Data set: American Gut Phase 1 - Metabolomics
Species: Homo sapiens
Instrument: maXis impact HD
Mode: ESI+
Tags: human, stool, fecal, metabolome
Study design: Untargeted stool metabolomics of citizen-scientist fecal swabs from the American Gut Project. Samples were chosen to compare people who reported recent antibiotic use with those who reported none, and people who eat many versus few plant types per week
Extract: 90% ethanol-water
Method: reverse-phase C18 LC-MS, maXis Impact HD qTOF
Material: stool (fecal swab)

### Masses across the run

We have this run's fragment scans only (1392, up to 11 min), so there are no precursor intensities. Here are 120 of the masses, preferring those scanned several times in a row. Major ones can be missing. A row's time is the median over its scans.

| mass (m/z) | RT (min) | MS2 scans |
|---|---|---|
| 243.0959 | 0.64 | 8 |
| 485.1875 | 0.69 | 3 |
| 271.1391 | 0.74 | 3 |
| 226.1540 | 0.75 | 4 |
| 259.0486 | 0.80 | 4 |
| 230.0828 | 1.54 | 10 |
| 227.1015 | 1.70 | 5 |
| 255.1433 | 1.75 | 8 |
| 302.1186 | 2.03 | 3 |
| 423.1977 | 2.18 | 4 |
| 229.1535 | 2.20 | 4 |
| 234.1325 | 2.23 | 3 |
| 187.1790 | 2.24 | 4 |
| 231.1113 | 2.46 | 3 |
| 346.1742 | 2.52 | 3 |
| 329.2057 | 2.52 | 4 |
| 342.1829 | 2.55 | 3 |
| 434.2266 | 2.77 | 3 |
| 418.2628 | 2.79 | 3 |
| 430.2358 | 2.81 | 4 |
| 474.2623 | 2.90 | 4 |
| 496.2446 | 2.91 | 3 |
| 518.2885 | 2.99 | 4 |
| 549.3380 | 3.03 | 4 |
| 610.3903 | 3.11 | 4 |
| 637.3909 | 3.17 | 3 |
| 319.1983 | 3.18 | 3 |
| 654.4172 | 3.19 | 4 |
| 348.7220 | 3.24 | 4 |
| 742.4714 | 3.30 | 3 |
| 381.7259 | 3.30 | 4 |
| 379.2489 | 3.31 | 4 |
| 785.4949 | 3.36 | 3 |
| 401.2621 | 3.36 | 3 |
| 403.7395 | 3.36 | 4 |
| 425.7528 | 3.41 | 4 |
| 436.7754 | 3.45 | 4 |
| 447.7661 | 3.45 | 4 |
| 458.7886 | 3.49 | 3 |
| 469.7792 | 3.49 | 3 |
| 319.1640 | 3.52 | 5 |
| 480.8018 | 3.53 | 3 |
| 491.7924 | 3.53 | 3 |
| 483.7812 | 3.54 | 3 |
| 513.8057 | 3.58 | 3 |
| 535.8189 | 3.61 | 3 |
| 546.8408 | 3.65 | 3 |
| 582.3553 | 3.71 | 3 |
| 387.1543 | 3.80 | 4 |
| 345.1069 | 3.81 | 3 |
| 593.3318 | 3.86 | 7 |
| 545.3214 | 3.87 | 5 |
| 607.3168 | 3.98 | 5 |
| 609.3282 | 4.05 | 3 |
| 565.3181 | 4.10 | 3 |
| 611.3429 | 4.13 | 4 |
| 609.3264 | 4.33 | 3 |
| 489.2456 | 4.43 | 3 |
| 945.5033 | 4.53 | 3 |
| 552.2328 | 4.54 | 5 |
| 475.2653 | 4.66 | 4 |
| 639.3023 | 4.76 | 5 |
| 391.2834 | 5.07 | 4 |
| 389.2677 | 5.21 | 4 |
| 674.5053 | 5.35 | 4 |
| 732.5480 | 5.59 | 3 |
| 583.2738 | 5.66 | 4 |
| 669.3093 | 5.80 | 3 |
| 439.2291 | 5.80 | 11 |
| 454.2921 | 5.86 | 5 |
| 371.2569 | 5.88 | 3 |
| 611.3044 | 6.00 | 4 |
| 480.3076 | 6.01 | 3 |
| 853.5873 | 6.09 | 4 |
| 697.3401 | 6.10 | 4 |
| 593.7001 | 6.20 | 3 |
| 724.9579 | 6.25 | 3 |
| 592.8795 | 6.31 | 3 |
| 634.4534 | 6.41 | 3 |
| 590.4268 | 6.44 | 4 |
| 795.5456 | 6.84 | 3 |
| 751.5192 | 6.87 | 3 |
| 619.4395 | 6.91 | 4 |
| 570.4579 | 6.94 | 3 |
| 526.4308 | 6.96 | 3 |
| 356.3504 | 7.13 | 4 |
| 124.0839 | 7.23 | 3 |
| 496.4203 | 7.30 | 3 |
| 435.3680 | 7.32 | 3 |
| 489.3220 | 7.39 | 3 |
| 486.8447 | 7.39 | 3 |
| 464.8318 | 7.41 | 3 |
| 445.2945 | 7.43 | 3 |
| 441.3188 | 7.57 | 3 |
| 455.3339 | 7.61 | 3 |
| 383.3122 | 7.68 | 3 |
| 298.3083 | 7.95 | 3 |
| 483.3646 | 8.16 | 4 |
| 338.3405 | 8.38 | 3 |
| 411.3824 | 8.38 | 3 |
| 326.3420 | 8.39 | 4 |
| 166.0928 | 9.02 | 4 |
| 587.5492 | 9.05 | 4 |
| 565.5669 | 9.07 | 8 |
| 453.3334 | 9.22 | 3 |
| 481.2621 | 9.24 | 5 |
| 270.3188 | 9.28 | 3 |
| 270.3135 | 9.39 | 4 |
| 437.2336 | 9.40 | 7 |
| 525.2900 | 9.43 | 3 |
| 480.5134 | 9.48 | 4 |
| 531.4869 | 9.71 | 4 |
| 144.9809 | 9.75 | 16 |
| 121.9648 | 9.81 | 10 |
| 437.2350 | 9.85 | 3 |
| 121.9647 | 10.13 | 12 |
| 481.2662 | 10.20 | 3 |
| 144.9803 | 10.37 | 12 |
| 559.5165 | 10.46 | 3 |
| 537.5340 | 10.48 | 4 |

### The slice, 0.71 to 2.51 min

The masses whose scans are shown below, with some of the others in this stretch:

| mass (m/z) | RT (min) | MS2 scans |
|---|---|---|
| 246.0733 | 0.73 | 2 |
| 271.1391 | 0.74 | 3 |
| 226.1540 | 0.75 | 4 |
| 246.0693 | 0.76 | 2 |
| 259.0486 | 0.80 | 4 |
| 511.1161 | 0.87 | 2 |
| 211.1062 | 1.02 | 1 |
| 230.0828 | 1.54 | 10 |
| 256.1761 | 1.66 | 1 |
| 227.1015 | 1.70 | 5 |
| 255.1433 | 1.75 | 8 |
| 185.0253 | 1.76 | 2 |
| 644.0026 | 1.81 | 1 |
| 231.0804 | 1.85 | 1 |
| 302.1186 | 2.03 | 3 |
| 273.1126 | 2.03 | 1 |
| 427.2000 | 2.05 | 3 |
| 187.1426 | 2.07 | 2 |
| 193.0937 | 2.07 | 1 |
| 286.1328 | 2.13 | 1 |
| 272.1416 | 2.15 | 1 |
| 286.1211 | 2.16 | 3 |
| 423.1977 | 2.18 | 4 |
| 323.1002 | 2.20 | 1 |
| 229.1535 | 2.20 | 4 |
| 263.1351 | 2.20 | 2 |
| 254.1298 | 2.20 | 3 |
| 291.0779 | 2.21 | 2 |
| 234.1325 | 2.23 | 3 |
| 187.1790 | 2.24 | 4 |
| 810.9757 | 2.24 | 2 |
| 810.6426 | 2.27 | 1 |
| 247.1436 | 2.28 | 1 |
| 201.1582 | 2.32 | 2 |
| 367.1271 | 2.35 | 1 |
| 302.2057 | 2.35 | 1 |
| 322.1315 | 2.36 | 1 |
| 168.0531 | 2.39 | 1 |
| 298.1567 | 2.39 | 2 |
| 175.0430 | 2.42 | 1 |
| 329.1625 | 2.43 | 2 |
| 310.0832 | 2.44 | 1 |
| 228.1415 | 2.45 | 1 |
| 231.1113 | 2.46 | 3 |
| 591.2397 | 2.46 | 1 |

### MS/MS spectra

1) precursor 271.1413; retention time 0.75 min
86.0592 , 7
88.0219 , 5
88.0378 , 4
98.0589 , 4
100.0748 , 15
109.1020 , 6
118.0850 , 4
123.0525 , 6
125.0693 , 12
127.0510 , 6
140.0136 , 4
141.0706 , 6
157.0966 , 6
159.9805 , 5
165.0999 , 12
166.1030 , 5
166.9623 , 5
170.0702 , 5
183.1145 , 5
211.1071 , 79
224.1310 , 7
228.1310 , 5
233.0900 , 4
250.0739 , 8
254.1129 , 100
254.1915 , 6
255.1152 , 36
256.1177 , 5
Low-mass fragments fit 86.0592 C4H8NO+.

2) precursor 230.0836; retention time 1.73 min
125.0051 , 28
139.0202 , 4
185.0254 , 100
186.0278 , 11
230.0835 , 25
Best ion formula, uncertain: C10H16NO3S+.
Peak formulas, by exact mass: 125.0051: C6H5OS+; 139.0202: C7H7OS+ (loss of C3H9NO2); 185.0254: C8H9O3S+ (loss of C2H7N); 230.0835: precursor

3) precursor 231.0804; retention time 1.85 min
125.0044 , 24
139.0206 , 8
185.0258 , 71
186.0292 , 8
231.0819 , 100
Formula candidates: C9H15N2O3S+, score 0.44.

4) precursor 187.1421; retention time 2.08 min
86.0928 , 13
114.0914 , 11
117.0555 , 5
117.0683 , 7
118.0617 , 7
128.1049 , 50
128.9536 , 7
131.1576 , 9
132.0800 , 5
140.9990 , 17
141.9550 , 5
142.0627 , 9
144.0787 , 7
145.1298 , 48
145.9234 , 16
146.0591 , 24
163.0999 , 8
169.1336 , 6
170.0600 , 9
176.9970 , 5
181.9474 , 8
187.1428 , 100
Unknown.

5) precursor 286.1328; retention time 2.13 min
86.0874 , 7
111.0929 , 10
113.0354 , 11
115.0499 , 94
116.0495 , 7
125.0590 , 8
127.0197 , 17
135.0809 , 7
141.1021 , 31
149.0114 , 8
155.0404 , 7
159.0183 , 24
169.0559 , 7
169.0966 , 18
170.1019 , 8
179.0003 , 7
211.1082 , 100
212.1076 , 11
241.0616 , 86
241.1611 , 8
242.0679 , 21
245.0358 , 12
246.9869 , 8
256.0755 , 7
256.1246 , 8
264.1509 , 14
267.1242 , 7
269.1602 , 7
Formula candidates: C11H20N5O2S+, score 0.09. Low-mass fragments fit 135.0809 C9H11O+, 116.0495 C8H6N+, 115.0499 C4H7N2O2+.

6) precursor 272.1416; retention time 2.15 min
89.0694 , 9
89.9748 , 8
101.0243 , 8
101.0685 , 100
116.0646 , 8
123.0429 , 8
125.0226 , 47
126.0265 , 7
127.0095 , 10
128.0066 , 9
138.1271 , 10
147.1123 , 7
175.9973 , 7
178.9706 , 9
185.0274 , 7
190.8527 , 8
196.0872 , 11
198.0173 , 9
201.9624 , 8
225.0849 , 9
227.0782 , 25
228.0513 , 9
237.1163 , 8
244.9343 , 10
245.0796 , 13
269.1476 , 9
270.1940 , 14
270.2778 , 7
Low-mass fragments fit 147.1123 C6H15N2O2+, 138.1271 C9H16N+.

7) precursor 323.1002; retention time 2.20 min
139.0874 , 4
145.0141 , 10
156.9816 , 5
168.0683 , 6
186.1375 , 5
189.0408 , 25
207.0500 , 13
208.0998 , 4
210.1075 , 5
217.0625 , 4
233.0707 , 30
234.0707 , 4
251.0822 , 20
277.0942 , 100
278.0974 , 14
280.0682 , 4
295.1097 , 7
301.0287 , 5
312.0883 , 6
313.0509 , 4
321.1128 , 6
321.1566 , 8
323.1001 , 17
Likely metal adduct ion.

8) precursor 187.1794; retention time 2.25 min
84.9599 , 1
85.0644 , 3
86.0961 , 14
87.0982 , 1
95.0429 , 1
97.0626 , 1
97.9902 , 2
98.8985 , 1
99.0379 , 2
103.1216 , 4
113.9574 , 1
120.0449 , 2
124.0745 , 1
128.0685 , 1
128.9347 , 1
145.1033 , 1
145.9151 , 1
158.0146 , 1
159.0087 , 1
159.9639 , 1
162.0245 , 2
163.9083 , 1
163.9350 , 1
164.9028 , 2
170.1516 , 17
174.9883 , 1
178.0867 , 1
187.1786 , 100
Mass differences fit NH3 to 170.1516. Low-mass fragments fit 86.0961 C5H12N+.

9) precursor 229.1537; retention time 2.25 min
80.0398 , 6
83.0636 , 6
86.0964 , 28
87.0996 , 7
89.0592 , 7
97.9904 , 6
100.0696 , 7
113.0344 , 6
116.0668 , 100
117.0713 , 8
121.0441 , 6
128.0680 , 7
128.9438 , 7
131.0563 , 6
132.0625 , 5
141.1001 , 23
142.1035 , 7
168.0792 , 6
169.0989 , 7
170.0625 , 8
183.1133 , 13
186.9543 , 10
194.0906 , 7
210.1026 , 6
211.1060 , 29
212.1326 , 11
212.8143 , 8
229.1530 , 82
The ion is C11H21N2O3+. A better scan would help confirm this. Much of the strong signal is not assigned to this ion.

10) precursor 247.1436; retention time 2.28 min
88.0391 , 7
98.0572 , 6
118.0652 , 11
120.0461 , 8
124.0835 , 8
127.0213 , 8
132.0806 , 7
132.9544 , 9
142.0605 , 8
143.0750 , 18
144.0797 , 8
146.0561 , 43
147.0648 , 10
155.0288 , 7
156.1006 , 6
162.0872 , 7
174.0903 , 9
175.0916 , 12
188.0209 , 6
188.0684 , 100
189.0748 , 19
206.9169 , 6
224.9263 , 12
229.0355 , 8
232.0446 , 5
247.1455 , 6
Best ion formula, uncertain: C14H19N2O2+. This ion alone may not settle the call. Much of the strong signal is not assigned to this ion.

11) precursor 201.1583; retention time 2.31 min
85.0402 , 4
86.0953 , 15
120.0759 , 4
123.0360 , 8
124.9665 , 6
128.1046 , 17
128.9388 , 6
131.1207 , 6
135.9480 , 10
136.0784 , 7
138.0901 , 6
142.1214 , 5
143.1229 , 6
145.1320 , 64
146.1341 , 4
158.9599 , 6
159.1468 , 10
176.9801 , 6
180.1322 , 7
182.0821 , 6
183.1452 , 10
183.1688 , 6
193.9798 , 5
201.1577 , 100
Mass differences fit C2H2O to 159.1468. Low-mass fragments fit 86.0953 C5H12N+.

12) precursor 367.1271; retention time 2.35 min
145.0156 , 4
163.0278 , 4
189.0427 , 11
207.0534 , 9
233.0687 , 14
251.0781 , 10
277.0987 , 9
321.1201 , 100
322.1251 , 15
Best ion formula, uncertain: C20H19N2O5+. A better scan would help confirm this.

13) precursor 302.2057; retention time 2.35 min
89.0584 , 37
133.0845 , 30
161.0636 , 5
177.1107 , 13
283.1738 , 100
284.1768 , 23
Reads as magnesium adduct ion (MgC16H31O2Na+).

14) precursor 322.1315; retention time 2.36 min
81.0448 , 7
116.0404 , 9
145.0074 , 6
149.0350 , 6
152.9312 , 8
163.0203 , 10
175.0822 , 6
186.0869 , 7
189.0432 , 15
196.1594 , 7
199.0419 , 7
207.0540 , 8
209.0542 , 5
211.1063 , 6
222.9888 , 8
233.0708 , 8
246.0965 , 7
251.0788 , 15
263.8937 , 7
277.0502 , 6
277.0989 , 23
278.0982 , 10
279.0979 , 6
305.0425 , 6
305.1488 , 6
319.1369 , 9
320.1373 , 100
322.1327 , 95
Best ion formula, uncertain: C17H16N5O2+. A better scan would help confirm this.

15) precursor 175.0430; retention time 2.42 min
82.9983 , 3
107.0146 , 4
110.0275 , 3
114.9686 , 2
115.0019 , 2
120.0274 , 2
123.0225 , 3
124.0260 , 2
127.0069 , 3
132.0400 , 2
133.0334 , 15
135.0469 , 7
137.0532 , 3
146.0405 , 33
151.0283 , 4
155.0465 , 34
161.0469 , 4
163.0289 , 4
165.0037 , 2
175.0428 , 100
Mass differences fit C2H2O to 133.0334.

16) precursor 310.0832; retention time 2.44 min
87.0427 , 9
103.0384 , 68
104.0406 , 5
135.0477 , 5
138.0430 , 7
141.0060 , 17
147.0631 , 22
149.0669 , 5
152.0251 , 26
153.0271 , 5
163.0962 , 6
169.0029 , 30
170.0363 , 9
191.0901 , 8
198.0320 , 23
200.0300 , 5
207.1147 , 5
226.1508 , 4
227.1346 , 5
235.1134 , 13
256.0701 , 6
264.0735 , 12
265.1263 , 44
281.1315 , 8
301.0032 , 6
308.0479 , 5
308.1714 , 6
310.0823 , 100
Low-mass fragments fit 103.0384 C4H7O3+.

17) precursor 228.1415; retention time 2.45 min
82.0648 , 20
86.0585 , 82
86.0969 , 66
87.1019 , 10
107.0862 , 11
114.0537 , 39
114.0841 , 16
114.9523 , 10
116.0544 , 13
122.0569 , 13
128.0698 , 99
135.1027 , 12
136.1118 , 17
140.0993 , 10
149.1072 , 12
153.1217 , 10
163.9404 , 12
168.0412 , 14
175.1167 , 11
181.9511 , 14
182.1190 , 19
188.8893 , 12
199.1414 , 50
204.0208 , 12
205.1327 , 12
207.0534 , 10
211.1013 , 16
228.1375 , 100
Low-mass fragments fit 136.1118 C9H14N+, 107.0862 C8H11+, 86.0969 C5H12N+, 82.0648 C5H8N+.

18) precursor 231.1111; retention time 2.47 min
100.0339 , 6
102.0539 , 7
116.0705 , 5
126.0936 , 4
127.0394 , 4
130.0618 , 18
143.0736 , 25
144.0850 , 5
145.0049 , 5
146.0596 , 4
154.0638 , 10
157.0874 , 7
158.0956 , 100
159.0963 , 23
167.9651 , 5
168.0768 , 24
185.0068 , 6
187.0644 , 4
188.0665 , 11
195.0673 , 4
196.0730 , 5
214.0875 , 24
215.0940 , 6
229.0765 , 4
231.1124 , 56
Likely Tetrahydroharman-3-carboxylic acid, CC1NC(C(=O)O)Cc2c1[nH]c1ccccc21 (C13H14N2O2, [M+H]+). Class: Harmala alkaloids. A better scan would help confirm this.
Ranked candidates for C13H14N2O2 [M+H]+: Tetrahydroharman-3-carboxylic acid, CC1NC(C(=O)O)Cc2c1[nH]c1ccccc21 0.74; other 0.26
Peak formulas, by exact mass: 102.0539: C4H8NO2+; 116.0705: C5H10NO2+; 143.0736: C10H9N+•; 146.0596: C9H8NO+ (loss of C4H7NO); 154.0638: C11H8N+ (loss of C2H7NO2); 158.0956: C11H12N+ (loss of C2H3NO2); 231.1124: precursor

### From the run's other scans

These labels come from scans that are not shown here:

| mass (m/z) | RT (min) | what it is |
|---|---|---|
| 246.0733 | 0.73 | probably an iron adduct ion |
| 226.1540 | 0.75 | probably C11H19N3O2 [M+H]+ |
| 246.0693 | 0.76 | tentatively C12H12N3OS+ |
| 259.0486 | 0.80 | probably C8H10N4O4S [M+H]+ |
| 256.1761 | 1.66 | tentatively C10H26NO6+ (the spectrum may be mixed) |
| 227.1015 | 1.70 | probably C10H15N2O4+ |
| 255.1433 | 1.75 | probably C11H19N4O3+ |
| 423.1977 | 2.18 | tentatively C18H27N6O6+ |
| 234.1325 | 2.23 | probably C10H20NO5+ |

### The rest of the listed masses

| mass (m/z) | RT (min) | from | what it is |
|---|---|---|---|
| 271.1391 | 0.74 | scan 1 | unknown |
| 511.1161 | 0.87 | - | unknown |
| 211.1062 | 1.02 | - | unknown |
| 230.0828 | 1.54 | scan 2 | tentatively C10H16NO3S+ |
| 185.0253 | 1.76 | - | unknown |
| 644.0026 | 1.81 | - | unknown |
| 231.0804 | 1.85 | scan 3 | unknown |
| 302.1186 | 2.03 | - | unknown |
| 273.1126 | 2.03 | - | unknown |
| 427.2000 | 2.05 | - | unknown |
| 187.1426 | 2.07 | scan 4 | unknown |
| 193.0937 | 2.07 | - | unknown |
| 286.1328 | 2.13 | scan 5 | unknown |
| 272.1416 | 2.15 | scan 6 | unknown |
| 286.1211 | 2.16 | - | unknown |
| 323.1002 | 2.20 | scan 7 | probably a metal adduct ion |
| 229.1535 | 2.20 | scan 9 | probably C11H21N2O3+ (the spectrum may be mixed) |
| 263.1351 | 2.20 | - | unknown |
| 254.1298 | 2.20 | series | likely a PEG-type polymer or detergent, in a series 44.026 Da apart in neutral mass |
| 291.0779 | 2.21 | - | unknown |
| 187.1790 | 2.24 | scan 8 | unknown |
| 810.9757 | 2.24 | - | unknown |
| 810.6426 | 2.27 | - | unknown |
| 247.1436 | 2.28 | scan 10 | tentatively C14H19N2O2+ (the spectrum may be mixed) |
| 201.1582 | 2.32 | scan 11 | unknown |
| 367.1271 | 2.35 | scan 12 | tentatively C20H19N2O5+ |
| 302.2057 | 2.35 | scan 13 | probably a magnesium adduct ion |
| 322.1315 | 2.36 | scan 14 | tentatively C17H16N5O2+ |
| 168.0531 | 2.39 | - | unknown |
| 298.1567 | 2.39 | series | likely a PEG-type polymer or detergent, in a series 44.026 Da apart in neutral mass |
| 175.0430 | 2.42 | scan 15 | unknown |
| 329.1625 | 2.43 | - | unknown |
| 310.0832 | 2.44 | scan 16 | unknown |
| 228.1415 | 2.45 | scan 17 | unknown |
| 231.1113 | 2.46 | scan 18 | likely Tetrahydroharman-3-carboxylic acid, C13H14N2O2 [M+H]+ |
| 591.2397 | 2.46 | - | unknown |